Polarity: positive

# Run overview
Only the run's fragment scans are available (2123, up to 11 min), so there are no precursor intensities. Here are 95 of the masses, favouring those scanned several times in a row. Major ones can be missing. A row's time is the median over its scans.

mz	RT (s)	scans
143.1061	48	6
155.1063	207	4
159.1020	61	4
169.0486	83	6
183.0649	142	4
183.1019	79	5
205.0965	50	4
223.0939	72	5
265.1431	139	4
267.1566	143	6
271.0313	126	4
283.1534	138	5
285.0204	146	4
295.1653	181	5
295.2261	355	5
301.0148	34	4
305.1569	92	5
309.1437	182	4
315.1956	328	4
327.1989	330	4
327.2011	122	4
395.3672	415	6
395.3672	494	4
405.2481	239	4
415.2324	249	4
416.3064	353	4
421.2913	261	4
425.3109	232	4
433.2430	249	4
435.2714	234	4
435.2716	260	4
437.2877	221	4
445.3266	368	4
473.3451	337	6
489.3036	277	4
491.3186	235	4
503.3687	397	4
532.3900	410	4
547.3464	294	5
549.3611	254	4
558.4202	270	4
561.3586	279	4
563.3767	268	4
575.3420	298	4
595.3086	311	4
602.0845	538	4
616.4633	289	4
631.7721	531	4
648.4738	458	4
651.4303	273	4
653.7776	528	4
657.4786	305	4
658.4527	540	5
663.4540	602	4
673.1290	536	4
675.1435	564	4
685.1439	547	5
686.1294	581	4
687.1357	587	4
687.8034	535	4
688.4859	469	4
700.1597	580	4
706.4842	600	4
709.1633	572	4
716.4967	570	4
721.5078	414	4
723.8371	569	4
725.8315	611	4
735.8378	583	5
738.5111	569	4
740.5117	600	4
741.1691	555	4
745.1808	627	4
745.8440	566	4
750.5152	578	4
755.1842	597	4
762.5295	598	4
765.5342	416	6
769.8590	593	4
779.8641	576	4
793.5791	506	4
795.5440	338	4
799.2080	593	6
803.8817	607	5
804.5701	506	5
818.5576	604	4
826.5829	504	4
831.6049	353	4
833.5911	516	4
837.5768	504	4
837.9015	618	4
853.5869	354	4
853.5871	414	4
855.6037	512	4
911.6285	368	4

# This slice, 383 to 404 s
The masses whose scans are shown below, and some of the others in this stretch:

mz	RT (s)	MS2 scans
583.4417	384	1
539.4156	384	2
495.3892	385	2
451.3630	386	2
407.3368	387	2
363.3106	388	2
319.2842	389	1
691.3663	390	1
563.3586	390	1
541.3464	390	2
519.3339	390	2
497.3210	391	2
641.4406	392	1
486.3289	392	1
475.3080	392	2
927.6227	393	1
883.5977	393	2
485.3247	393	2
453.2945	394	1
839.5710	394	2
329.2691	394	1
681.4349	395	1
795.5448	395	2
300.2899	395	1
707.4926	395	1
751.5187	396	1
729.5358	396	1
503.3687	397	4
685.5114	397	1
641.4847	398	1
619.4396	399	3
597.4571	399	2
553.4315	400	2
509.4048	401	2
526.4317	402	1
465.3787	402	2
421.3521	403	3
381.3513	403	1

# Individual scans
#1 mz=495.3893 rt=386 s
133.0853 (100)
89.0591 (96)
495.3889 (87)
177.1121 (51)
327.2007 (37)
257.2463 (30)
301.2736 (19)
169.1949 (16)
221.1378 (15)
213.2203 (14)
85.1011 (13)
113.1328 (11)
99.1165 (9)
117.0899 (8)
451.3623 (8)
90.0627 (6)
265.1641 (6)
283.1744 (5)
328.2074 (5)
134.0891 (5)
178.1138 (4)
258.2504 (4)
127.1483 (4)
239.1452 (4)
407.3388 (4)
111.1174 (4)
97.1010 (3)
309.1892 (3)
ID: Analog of Laureth-5 (CCCCCCCCCCCCOCCOCCOCCOCCOCCO); mass difference +88.0524, +C4H8O2. Formula C26H54O8, [M+H]+. Treat the relationship as a lead only.
Peaks:
  495.3889 precursor
  327.2007 C14H31O8+
  283.1744 C12H27O7+
  265.1641 C12H25O6+
  257.2463 C16H33O2+
  221.1378 C10H21O5+
  177.1121 C8H17O4+
  169.1949 C12H25+
  133.0853 C6H13O3+
  127.1483 C9H19+
  117.0899 C6H13O2+
  113.1328 C8H17+
  111.1174 C8H15+
  99.1165 C7H15+
  97.1010 C7H13+
  89.0591 C4H9O2+
  85.1011 C6H13+

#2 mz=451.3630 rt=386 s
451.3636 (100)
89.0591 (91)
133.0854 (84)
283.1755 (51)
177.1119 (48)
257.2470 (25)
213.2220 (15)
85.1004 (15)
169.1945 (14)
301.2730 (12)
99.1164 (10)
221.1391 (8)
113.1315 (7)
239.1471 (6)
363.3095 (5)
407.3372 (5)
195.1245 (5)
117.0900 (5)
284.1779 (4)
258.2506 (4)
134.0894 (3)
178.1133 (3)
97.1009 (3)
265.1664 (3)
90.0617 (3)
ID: Likely formula C24H50O7 ([M+H]+, ion C24H51O7+). Confidence 0.99. Class: Organooxygen compounds.
Structure candidates for C24H50O7 [M+H]+, most likely first:
  Hexaethylene glycol monododecyl ether, CCCCCCCCCCCCOCCOCCOCCOCCOCCOCCO: 46%
  other: 54%
Peaks:
  451.3636 precursor
  407.3372 C22H47O6+ loss of C2H4O
  363.3095 C20H43O5+ loss of C4H8O2
  301.2730 C18H37O3+
  257.2470 C16H33O2+
  239.1471 C10H23O6+
  169.1945 C12H25+
  117.0900 C6H13O2+
  113.1315 C8H17+
  99.1164 C7H15+
  85.1004 C6H13+

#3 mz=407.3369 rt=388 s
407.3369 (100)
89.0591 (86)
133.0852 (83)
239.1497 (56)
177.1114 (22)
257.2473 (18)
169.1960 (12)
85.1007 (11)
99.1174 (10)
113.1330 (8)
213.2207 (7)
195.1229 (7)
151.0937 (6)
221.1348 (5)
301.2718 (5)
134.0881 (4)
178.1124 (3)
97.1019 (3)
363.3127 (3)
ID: Putatively Laureth-5 (C22H46O6, [M+H]+): CCCCCCCCCCCCOCCOCCOCCOCCOCCO Chain isomers are possible. Belongs to Organic oxygen compounds > Organooxygen compounds.
Peaks:
  407.3369 precursor
  195.1229 C8H19O5+
  113.1330 C8H17+
  99.1174 C7H15+
  85.1007 C6H13+

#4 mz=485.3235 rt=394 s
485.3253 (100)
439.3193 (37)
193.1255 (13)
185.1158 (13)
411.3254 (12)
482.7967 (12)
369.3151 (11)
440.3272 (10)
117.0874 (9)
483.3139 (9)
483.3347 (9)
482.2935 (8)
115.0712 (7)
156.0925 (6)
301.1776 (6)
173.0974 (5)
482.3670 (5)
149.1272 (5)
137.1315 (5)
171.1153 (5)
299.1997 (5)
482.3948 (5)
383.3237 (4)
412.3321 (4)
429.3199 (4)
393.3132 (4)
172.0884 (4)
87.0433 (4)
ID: Likely formula C30H44O5 ([M+H]+, ion C30H45O5+). This scan alone may not settle the call. Confidence 0.71.
Peaks:
  485.3253 precursor
  440.3272 C29H44O3+•
  439.3193 C29H43O3+ loss of CH2O2
  412.3321 C28H44O2+•
  411.3254 C28H43O2+ loss of C2H2O3
  393.3132 C28H41O+ loss of C2H4O4
  369.3151 C26H41O+
  301.1776 C19H25O3+
  299.1997 C20H27O2+
  185.1158 C10H17O3+
  172.0884 C12H12O+•
  171.1153 C13H15+
  156.0925 C12H12+•
  137.1315 C10H17+
  87.0433 C4H7O2+

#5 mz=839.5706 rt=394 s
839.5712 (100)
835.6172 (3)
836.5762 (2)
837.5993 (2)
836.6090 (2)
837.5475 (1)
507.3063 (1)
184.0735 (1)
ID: Ion formula probably C41H84NaO15+. This ion alone may not settle the call.

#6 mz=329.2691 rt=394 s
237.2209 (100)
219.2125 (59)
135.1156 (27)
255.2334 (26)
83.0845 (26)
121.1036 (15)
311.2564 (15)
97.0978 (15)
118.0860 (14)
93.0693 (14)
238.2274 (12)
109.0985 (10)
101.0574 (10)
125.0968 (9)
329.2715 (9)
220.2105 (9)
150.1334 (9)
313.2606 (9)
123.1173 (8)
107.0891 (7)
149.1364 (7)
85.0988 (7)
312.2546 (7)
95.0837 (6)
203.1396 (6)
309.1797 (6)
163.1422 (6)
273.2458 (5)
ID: Likely formula C19H36O4 ([M+H]+, ion C19H37O4+). Confidence 0.92. Class: Glycerolipids. This scan alone may not settle the call.
Peaks:
  311.2564 C19H35O3+ loss of H2O
  237.2209 C16H29O+ loss of C3H8O3
  135.1156 C10H15+
  123.1173 C9H15+
  93.0693 C7H9+
  83.0845 C6H11+

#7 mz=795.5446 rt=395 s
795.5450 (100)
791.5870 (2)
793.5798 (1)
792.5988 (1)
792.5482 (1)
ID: Ion formula probably C39H80NaO14+. This ion alone may not settle the call.

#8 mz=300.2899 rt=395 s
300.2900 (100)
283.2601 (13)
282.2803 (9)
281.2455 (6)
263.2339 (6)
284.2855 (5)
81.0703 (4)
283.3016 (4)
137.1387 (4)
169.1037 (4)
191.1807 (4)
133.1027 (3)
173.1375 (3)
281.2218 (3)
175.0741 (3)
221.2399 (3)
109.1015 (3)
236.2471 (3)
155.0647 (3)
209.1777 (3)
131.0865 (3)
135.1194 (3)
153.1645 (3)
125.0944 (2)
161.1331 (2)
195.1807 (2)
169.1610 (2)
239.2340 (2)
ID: Ion formula C18H38NO2+; adduct and structure open.

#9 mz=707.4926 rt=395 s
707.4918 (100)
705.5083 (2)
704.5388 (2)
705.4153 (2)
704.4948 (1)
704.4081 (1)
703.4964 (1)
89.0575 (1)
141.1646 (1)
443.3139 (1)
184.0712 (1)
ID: Ion formula probably C35H72NaO12+. This ion alone may not settle the call.

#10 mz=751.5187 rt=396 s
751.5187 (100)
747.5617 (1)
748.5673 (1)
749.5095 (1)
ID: Ion formula probably C37H76NaO13+. This ion alone may not settle the call.

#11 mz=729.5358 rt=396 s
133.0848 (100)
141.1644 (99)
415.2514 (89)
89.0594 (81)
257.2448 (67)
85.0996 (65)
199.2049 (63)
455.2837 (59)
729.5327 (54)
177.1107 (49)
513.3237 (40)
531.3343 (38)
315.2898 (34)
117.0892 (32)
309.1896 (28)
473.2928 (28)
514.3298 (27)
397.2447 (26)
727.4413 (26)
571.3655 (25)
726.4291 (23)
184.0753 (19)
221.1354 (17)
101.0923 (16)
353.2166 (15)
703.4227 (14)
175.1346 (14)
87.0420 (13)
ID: Likely formula C37H76O13 ([M+H]+, ion C37H77O13+). Confidence 0.83. Class: Organooxygen compounds.
Structure candidates for C37H76O13 [M+H]+, most likely first:
  CCCCCCCCCCOCC(C)OCC(C)OCC(C)OCCOCCOCCOCCOCCOCCOCCOCCOCCO (in silico): 21%
  other: 79%
Peaks:
  729.5327 precursor
  571.3655 C27H55O12+
  531.3343 C24H51O12+
  513.3237 C24H49O11+
  473.2928 C21H45O11+
  455.2837 C21H43O10+
  415.2514 C18H39O10+
  353.2166 C16H33O8+
  315.2898 C19H39O3+
  309.1896 C14H29O7+
  199.2049 C13H27O+
  177.1107 C8H17O4+
  133.0848 C6H13O3+
  89.0594 C4H9O2+

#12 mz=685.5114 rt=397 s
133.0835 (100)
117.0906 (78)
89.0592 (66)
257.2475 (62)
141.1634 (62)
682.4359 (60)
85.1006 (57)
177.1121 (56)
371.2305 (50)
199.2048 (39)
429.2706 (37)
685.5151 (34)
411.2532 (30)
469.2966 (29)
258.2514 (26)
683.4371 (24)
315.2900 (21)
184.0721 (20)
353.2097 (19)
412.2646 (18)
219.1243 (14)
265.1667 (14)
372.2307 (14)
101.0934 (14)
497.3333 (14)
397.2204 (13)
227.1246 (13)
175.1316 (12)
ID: Ion formula probably C35H73O12+. This scan alone may not settle the call.

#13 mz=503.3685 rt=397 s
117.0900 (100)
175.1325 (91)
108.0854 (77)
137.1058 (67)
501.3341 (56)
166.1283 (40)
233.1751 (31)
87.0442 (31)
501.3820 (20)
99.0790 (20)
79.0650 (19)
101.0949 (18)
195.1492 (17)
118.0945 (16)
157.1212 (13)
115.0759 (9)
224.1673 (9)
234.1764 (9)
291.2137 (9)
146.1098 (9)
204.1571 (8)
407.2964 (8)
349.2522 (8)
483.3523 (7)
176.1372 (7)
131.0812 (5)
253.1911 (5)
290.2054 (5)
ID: Fragments with one fitting formula: 131.0812 C5H11N2O2+, 87.0442 C4H7O2+. No confident formula. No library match.

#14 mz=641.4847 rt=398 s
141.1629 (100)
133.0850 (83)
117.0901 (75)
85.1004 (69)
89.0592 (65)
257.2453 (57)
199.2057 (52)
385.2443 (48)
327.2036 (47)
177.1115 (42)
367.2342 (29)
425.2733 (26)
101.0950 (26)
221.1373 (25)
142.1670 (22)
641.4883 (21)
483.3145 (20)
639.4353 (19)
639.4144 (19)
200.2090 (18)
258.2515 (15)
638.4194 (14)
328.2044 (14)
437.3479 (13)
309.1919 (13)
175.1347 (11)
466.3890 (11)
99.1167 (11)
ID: Tentatively CCCCCCCCCCOCC(C)OCC(C)OCC(C)OCCOCCOCCOCCOCCOCCOCCO or a related isomer (C33H68O11, [M+H]+). Confidence 0.61. Class: Organooxygen compounds.
Peaks:
  483.3145 C23H47O10+
  425.2733 C20H41O9+
  221.1373 C10H21O5+
  199.2057 C13H27O+
  177.1115 C8H17O4+
  141.1629 C10H21+
  133.0850 C6H13O3+
  117.0901 C6H13O2+
  101.0950 C6H13O+
  99.1167 C7H15+
  89.0592 C4H9O2+
  85.1004 C6H13+

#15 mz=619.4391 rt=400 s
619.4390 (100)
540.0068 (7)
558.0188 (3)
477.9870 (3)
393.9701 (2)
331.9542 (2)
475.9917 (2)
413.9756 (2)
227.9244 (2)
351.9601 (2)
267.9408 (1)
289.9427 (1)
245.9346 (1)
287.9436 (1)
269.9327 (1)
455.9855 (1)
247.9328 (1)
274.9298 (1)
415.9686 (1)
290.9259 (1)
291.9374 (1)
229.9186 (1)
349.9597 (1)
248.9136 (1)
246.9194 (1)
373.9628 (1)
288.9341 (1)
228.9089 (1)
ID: Ion formula C31H64NaO10+; adduct and structure open. This ion alone may not settle the call.

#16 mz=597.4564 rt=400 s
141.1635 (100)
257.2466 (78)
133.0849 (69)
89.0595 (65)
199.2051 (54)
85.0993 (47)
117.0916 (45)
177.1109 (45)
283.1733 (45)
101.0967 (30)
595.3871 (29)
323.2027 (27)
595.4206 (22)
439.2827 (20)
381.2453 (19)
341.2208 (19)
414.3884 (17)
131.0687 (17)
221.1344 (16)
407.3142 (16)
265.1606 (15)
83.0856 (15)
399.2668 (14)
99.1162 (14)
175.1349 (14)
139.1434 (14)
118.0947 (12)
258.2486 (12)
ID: [M+H]+ of C31H64O10; probably CCCCCCCCCCOCC(C)OCC(C)OCC(C)OCCOCCOCCOCCOCCOCCO or a near isomer. Confidence 0.70. Class: Organooxygen compounds.
Peaks:
  381.2453 C18H37O8+
  283.1733 C12H27O7+
  257.2466 C16H33O2+
  199.2051 C13H27O+
  177.1109 C8H17O4+
  141.1635 C10H21+
  133.0849 C6H13O3+
  101.0967 C6H13O+
  99.1162 C7H15+
  89.0595 C4H9O2+
  83.0856 C6H11+

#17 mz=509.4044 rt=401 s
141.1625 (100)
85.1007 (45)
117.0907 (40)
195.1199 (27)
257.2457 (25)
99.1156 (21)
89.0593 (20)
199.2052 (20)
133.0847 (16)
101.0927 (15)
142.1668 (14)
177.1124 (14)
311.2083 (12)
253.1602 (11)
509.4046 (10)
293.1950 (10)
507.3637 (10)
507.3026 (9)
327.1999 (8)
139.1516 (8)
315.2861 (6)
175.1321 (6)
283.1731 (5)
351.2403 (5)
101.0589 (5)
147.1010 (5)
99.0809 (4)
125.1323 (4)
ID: Likely formula C27H56O8 ([M+H]+, ion C27H57O8+). This scan alone may not settle the call. Confidence 0.73.
Peaks:
  509.4046 precursor
  327.1999 C14H31O8+
  293.1950 C14H29O6+
  283.1731 C12H27O7+
  257.2457 C16H33O2+
  199.2052 C13H27O+
  175.1321 C9H19O3+
  147.1010 C7H15O3+
  141.1625 C10H21+
  125.1323 C9H17+
  117.0907 C6H13O2+
  101.0589 C5H9O2+
  99.1156 C7H15+
  99.0809 C6H11O+
  85.1007 C6H13+

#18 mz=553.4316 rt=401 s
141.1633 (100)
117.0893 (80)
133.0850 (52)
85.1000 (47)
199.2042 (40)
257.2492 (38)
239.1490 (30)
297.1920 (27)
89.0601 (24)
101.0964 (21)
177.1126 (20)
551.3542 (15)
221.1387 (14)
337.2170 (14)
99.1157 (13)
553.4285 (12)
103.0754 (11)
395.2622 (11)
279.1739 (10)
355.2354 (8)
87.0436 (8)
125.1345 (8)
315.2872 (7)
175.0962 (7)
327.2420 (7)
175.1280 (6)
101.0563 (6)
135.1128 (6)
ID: Likely formula C29H60O9 ([M+H]+, ion C29H61O9+). Confidence 0.96. Class: Organooxygen compounds.
Structure candidates for C29H60O9 [M+H]+, most likely first:
  CCCCCCCCCCOCC(C)OCC(C)OCC(C)OCCOCCOCCOCCOCCO (in silico): 17%
  other: 83%
Peaks:
  553.4285 precursor
  395.2622 C19H39O8+
  315.2872 C19H39O3+
  239.1490 C10H23O6+
  199.2042 C13H27O+
  175.0962 C8H15O4+
  141.1633 C10H21+
  133.0850 C6H13O3+
  103.0754 C5H11O2+
  101.0964 C6H13O+
  99.1157 C7H15+
  89.0601 C4H9O2+
  87.0436 C4H7O2+
  85.1000 C6H13+

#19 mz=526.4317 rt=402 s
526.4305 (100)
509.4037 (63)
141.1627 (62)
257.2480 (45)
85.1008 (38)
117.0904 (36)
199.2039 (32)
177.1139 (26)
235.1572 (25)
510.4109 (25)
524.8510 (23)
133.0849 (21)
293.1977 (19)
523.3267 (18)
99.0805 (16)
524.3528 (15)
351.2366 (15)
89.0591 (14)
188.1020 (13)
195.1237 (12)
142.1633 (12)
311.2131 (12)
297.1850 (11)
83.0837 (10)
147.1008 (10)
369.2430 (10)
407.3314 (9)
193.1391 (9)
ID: Comes out with scan 17, and the two masses fit one molecule, C27H56O8, as [M+H]+ there and [M+NH4]+ here. The ion is then C27H60NO8+.

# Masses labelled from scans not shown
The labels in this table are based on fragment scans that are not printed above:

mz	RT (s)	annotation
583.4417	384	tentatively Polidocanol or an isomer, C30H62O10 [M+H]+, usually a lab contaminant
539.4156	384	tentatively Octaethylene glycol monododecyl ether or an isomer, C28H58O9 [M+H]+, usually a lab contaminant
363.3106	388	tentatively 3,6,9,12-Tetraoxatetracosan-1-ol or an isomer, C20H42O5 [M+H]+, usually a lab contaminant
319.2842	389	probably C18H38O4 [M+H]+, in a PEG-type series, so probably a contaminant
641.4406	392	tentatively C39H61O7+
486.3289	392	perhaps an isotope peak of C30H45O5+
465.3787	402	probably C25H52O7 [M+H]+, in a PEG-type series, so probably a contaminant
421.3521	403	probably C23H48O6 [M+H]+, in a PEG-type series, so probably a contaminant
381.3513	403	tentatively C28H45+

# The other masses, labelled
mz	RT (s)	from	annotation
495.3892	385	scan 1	probably C26H54O8 [M+H]+, in a PEG-type series, so probably a contaminant
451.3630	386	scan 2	probably C24H50O7 [M+H]+, in a PEG-type series, so probably a contaminant
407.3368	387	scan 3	putatively Laureth-5 or an isomer, C22H46O6 [M+H]+, usually a lab contaminant
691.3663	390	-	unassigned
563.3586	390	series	likely a PEG-type polymer or detergent, in a series 44.026 Da apart in neutral mass
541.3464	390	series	likely a PEG-type polymer or detergent, in a series 44.026 Da apart in neutral mass
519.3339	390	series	likely a PEG-type polymer or detergent, in a series 44.026 Da apart in neutral mass
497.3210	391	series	likely a PEG-type polymer or detergent, in a series 44.026 Da apart in neutral mass
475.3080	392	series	likely a PEG-type polymer or detergent, in a series 44.026 Da apart in neutral mass
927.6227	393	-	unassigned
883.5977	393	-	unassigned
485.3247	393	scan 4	probably C30H44O5 [M+H]+
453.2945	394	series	likely a PEG-type polymer or detergent, in a series 44.026 Da apart in neutral mass
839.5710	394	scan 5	tentatively C41H84NaO15+
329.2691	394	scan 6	probably C19H36O4 [M+H]+
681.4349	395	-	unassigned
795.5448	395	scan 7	tentatively C39H80NaO14+
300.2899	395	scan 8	probably C18H38NO2+
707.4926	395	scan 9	tentatively C35H72NaO12+
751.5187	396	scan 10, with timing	probably [M+Na]+ of the molecule that gives 729.5358 (C37H76O13), in a PEG-type series, so probably a contaminant
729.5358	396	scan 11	probably C37H76O13 [M+H]+, in a PEG-type series, so probably a contaminant
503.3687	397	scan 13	unassigned
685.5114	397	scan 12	tentatively C35H73O12+, in a PEG-type series, so probably a contaminant
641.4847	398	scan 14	tentatively CCCCCCCCCCOCC(C)OCC(C)OCC(C)OCCOCCOCCOCCOCCOCCOCCO or an isomer, C33H68O11 [M+H]+, usually a lab contaminant
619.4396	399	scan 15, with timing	probably [M+Na]+ of the molecule that gives 597.4571 (C31H64O10), usually a lab contaminant
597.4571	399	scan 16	likely CCCCCCCCCCOCC(C)OCC(C)OCC(C)OCCOCCOCCOCCOCCOCCO or an isomer, C31H64O10 [M+H]+, usually a lab contaminant
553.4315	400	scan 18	probably C29H60O9 [M+H]+, in a PEG-type series, so probably a contaminant
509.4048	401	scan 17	probably C27H56O8 [M+H]+, in a PEG-type series, so probably a contaminant
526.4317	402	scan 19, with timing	probably [M+NH4]+ of the molecule that gives 509.4048 (C27H56O8), in a PEG-type series, so probably a contaminant

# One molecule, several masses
- At 396 s, 2 masses probably come from one molecule, C37H76O13, in a PEG-type series, so probably a contaminant: 729.5358 [M+H]+ and 751.5187 [M+Na]+.
- At 399 s, 2 masses probably come from one molecule, likely CCCCCCCCCCOCC(C)OCC(C)OCC(C)OCCOCCOCCOCCOCCOCCO or an isomer (C31H64O10), usually a lab contaminant: 597.4571 [M+H]+ and 619.4396 [M+Na]+.
- At 401 s, 2 masses probably come from one molecule, C27H56O8, in a PEG-type series, so probably a contaminant: 509.4048 [M+H]+ and 526.4317 [M+NH4]+.